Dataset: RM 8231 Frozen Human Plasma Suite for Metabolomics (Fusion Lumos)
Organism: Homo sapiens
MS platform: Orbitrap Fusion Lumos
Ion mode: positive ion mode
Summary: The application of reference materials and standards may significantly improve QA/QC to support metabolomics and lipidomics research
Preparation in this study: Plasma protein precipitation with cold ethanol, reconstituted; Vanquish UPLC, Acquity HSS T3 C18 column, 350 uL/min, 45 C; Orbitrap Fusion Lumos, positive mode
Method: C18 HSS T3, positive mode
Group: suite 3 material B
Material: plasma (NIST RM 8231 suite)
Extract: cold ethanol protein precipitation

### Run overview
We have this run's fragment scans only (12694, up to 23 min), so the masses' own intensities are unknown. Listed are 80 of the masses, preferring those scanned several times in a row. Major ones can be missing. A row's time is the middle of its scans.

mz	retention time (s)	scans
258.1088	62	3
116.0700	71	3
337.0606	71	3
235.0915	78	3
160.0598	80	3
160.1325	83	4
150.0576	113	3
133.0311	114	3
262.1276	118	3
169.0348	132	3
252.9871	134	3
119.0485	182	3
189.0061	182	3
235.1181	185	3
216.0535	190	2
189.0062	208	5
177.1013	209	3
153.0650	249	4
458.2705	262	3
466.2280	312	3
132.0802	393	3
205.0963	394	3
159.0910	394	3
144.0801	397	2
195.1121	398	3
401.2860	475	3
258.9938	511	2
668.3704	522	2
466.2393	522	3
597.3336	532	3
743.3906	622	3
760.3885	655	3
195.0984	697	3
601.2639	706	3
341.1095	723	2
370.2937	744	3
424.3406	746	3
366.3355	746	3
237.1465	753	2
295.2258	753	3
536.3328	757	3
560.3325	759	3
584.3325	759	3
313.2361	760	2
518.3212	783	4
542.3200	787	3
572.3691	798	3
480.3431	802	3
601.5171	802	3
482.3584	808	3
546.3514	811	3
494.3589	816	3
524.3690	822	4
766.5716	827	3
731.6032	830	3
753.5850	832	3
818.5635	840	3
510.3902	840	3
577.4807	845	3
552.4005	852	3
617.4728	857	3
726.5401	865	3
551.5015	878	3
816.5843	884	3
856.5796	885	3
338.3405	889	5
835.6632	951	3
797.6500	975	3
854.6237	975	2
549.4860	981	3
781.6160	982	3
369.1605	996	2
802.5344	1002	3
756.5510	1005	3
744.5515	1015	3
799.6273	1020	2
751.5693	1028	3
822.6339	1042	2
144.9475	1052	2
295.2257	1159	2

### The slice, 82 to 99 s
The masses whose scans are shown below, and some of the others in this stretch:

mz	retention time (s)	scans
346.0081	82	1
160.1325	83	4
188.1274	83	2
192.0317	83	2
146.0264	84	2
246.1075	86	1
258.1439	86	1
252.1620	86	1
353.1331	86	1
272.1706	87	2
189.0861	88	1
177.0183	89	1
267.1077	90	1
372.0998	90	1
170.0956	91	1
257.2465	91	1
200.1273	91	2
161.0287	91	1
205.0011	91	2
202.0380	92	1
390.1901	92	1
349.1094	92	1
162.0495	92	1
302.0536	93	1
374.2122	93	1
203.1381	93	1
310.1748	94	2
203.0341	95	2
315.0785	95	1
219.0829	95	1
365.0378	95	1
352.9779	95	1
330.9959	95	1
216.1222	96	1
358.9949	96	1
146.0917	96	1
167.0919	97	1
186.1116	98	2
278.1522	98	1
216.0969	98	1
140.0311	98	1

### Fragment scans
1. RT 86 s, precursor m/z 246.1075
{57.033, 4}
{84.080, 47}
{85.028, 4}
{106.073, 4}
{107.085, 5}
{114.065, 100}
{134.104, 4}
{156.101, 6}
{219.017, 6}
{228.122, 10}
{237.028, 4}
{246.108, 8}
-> C9H16N3O5+; most likely C9H15N3O5 as [M+H]+. No structure assigned. Estimated probability 0.89.
Assigned peaks:
57.033 = C3H5O+ (loss of C6H11N3O4)
84.080 = C5H10N+ (loss of C4H6N2O5)
85.028 = C4H5O2+ (loss of C5H11N3O3)
107.085 = C8H11+ (loss of CH5N3O5)
114.065 = C4H8N3O+ (loss of C5H8O4)
156.101 = C8H14NO2+ (loss of CH2N2O3)
246.108 = precursor

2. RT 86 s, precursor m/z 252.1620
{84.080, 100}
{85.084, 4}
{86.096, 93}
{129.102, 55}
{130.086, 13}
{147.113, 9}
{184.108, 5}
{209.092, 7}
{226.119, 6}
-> Fragments with one fitting formula: 86.096 C5H12N+. No confident formula. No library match.

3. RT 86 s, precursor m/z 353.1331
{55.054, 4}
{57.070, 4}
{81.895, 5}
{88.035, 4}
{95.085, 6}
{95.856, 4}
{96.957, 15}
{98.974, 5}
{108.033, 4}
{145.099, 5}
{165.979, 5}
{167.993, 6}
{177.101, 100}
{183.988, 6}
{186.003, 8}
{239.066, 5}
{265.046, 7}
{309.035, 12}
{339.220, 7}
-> Mass differences fit C6H8O6 to 177.101. Fragments with one fitting formula: 95.085 C7H11+. No confident formula. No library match.

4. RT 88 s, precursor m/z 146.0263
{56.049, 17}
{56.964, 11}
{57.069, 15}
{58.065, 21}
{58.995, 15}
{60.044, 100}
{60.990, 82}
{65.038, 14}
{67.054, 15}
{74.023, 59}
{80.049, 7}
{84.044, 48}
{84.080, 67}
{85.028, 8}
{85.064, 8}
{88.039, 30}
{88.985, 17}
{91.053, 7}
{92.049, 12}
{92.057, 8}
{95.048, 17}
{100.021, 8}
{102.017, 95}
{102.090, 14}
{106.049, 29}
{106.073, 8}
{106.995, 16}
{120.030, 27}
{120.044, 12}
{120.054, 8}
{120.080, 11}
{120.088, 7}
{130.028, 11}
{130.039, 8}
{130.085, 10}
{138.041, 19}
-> The ion is C5H8NO2S+. This scan alone may not settle the call. Some main peaks are unassigned, so the spectrum may be mixed.

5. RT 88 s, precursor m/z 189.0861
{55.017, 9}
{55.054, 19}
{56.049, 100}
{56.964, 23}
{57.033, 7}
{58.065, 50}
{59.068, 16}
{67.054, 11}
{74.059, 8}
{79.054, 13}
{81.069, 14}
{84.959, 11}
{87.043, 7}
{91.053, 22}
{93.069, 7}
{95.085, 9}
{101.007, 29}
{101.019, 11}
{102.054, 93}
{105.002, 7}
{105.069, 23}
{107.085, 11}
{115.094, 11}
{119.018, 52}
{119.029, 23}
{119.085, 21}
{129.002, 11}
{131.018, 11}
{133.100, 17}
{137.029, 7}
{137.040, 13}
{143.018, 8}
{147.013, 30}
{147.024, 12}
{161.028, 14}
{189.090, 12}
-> The ion is C7H13N2O4+. This scan alone may not settle the call.

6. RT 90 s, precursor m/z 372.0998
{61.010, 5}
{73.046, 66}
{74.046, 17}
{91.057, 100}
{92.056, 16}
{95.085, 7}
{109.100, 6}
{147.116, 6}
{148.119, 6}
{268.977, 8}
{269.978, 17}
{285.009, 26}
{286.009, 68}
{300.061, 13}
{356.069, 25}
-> Fragments with one fitting formula: 147.116 C11H15+, 109.100 C8H13+, 95.085 C7H11+. No confident formula. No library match.

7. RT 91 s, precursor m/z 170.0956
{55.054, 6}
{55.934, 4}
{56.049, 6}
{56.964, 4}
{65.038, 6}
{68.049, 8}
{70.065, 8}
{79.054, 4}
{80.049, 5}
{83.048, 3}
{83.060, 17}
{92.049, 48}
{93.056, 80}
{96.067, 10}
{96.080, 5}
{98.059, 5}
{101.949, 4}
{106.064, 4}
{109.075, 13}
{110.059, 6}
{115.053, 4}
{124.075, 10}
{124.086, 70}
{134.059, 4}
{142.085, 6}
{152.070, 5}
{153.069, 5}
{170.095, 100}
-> The ion is C12H12N+. Estimated probability 1.00.
Assigned peaks:
55.054 = C4H7+ (loss of C8H5N)
56.049 = C3H6N+ (loss of C9H6)
65.038 = C5H5+ (loss of C7H7N)
68.049 = C4H6N+ (loss of C8H6)
70.065 = C4H8N+ (loss of C8H4)
79.054 = C6H7+ (loss of C6H5N)
80.049 = C5H6N+ (loss of C7H6)
92.049 = C6H6N+ (loss of C6H6)
93.056 = C6H7N+•
106.064 = C7H8N+ (loss of C5H4)
115.053 = C9H7+ (loss of C3H5N)
153.069 = C12H9+ (loss of NH3)
170.095 = precursor

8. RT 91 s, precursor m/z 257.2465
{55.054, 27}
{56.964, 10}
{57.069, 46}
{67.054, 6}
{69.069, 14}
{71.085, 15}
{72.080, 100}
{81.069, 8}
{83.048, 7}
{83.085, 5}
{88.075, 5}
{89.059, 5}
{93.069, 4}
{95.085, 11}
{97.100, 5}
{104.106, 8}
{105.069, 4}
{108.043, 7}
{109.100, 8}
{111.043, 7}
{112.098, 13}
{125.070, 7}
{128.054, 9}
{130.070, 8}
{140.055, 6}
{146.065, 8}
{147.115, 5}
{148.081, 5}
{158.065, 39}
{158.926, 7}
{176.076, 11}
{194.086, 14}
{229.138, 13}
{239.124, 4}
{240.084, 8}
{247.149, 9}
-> C16H33O2+; most likely C16H32O2 as [M+H]+. No structure assigned. Some main peaks are unassigned, so the spectrum may be mixed.

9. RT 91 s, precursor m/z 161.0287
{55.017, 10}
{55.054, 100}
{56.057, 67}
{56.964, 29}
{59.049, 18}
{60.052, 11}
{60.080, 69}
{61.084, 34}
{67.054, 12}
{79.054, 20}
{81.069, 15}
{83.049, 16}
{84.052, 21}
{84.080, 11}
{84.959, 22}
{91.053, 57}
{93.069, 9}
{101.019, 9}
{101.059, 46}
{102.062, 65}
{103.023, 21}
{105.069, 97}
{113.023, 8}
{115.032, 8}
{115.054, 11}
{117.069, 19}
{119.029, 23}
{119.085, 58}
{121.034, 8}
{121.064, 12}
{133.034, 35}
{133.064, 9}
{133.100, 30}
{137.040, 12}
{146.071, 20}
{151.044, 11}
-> Mass differences fit CO to 133.034. Fragments with one fitting formula: 115.054 C9H7+. No confident formula. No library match.

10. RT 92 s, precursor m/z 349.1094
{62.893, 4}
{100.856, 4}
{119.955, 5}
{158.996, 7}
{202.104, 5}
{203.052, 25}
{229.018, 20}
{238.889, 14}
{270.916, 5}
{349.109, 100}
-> C12H22NaO10+; most likely C12H22O10 as [M+Na]+. No structure assigned. Estimated probability 0.71.
Candidates for C12H22O10 [M+Na]+, with the chance of each:
Neohesperidose, CC1OC(OC2C(O)OC(CO)C(O)C2O)C(O)C(O)C1O, p=0.29
none of these, p=0.71
Assigned peaks:
203.052 = C6H12NaO6+ (loss of C6H10O4)
349.109 = precursor

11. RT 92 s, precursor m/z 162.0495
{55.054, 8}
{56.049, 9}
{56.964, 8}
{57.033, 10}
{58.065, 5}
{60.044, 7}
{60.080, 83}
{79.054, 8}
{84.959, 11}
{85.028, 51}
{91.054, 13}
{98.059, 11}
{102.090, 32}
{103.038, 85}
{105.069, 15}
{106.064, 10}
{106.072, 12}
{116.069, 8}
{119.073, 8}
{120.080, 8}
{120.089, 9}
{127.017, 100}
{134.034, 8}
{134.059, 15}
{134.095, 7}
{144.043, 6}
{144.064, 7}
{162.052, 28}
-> Fragments with one fitting formula: 103.038 C4H7O3+, 91.054 C7H7+, 85.028 C4H5O2+, 60.044 C2H6NO+. No confident formula. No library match.

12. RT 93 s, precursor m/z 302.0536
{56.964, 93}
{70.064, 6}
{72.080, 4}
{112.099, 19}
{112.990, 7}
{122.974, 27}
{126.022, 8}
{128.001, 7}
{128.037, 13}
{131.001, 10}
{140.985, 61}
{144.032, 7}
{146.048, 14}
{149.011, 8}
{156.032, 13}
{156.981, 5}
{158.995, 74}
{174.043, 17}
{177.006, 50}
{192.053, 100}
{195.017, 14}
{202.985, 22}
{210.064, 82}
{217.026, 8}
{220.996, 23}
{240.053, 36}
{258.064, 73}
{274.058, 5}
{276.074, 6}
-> Reads as calcium adduct ion (CaC10H16NO7+). Estimated probability 0.76.

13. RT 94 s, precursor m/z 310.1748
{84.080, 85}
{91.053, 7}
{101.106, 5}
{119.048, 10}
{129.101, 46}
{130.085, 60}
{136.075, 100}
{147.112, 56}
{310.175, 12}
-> [M+H]+ of C15H23N3O4; a weak lead is tyrosyllysine, NCCCCC(NC(=O)C(N)Cc1ccc(O)cc1)C(=O)O or something close to it. Estimated probability 0.53. Class: Carboxylic acids and derivatives.
Candidates for C15H23N3O4 [M+H]+, with the chance of each:
tyrosyllysine, NCCCCC(NC(=O)C(N)Cc1ccc(O)cc1)C(=O)O, p=0.42
none of these, p=0.58
Assigned peaks:
84.080 = C5H10N+
91.053 = C7H7+
101.106 = C5H13N2+
119.048 = C8H7O+ (loss of C7H17N3O3)
129.101 = C6H13N2O+ (loss of C9H11NO3)
130.085 = C6H12NO2+ (loss of C9H12N2O2)
136.075 = C8H10NO+ (loss of C7H14N2O3)
147.112 = C6H15N2O2+ (loss of C9H9NO2)
310.175 = precursor

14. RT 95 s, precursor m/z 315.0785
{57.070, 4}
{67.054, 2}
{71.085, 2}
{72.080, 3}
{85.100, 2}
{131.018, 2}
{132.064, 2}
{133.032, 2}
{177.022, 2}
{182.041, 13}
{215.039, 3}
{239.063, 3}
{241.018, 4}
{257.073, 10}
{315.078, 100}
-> [M+Na]+ of C10H16N2O8, probably EDTA, O=C(O)CN(CCN(CC(=O)O)CC(=O)O)CC(=O)O. Estimated probability 0.89.
Candidates for C10H16N2O8 [M+Na]+, with the chance of each:
EDTA, O=C(O)CN(CCN(CC(=O)O)CC(=O)O)CC(=O)O, p=0.89
O=CC(O)N(CCN(CC(=O)O)CC(=O)O)CC(=O)O, p=0.03
none of these, p=0.08
Assigned peaks:
57.070 = C4H9+
67.054 = C5H7+
71.085 = C5H11+
72.080 = C4H10N+
85.100 = C6H13+
132.064 = C5H10NO3+ (loss of C5H6NNaO5)
182.041 = C6H9NNaO4+ (loss of C4H7NO4)
239.063 = C8H12N2NaO5+ (loss of C2H4O3)
241.018 = C7H8NNaO7+•
257.073 = C8H14N2NaO6+ (loss of C2H2O2)
315.078 = precursor

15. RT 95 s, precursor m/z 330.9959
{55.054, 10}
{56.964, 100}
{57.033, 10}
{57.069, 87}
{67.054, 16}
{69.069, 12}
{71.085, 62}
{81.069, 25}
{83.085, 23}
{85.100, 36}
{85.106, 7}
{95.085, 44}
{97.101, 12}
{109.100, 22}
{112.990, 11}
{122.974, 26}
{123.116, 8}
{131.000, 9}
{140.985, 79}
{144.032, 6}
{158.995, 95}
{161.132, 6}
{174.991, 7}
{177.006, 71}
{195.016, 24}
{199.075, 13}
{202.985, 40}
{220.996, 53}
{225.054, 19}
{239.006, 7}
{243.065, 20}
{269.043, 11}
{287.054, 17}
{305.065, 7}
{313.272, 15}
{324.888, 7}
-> Fragments with one fitting formula: 123.116 C9H15+, 109.100 C8H13+, 97.101 C7H13+, 95.085 C7H11+, 85.100 C6H13+, 83.085 C6H11+, 81.069 C6H9+, 71.085 C5H11+, 69.069 C5H9+, 67.054 C5H7+, 57.069 C4H9+, 57.033 C3H5O+, 55.054 C4H7+. No confident formula. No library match.

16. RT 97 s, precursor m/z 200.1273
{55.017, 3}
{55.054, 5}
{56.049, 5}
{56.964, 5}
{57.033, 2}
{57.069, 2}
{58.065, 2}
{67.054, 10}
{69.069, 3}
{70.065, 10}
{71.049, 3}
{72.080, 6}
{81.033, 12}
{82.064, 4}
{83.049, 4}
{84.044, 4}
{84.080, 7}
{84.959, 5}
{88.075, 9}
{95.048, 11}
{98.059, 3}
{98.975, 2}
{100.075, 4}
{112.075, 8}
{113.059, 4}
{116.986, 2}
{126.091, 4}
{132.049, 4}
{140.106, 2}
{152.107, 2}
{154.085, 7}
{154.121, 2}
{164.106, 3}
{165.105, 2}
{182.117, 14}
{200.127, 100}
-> The ion is C10H18NO3+. Estimated probability 1.00.
Assigned peaks:
55.017 = C3H3O+ (loss of C7H15NO2)
55.054 = C4H7+ (loss of C6H11NO3)
56.049 = C3H6N+ (loss of C7H12O3)
57.033 = C3H5O+ (loss of C7H13NO2)
57.069 = C4H9+ (loss of C6H9NO3)
58.065 = C3H8N+ (loss of C7H10O3)
67.054 = C5H7+ (loss of C5H11NO3)
69.069 = C5H9+ (loss of C5H9NO3)
70.065 = C4H8N+ (loss of C6H10O3)
71.049 = C4H7O+ (loss of C6H11NO2)
72.080 = C4H10N+ (loss of C6H8O3)
81.033 = C5H5O+ (loss of C5H13NO2)
82.064 = C5H8N+ (loss of C5H10O3)
83.049 = C5H7O+ (loss of C5H11NO2)
84.044 = C4H6NO+ (loss of C6H12O2)
84.080 = C5H10N+ (loss of C5H8O3)
88.075 = C4H10NO+ (loss of C6H8O2)
95.048 = C6H7O+ (loss of C4H11NO2)
98.059 = C5H8NO+ (loss of C5H10O2)
100.075 = C5H10NO+ (loss of C5H8O2)
112.075 = C6H10NO+ (loss of C4H8O2)
113.059 = C6H9O2+ (loss of C4H9NO)
126.091 = C7H12NO+ (loss of C3H6O2)
140.106 = C8H14NO+ (loss of C2H4O2)
154.085 = C8H12NO2+ (loss of C2H6O)
154.121 = C9H16NO+ (loss of CH2O2)
164.106 = C10H14NO+ (loss of 2 H2O)
182.117 = C10H16NO2+ (loss of H2O)
200.127 = precursor

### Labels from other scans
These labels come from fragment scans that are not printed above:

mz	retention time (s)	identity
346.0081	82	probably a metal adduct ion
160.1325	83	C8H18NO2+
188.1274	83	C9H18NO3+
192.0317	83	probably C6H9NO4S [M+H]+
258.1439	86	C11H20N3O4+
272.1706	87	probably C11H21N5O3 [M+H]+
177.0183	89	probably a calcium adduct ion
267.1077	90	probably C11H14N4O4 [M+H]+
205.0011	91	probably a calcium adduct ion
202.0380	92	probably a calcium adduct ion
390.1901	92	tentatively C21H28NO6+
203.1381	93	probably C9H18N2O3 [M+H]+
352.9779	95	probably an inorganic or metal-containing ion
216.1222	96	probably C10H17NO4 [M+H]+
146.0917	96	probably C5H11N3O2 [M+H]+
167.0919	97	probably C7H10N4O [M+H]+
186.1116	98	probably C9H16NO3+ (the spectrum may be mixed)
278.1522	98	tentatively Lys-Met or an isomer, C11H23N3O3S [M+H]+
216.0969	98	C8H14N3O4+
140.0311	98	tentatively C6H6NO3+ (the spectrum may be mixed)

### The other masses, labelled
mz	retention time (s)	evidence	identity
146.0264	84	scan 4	probably C5H8NO2S+ (the spectrum may be mixed)
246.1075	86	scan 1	probably C9H15N3O5 [M+H]+
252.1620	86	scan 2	no label
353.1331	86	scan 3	no label
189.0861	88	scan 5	probably C7H13N2O4+
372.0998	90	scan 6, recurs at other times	no label (perhaps background, or a peak's tail)
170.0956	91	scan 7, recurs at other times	C12H12N+ (perhaps background, or a peak's tail)
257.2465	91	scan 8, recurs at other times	probably C16H32O2 [M+H]+ (the spectrum may be mixed) (perhaps background, or a peak's tail)
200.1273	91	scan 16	C10H18NO3+
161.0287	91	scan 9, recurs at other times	no label (perhaps background, or a peak's tail)
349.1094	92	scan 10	probably C12H22O10 [M+Na]+
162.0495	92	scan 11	no label
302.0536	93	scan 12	probably a calcium adduct ion
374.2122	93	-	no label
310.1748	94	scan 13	tentatively tyrosyllysine or an isomer, C15H23N3O4 [M+H]+
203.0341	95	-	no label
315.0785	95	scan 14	likely EDTA, C10H16N2O8 [M+Na]+, usually a lab contaminant
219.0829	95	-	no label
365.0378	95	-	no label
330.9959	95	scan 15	no label
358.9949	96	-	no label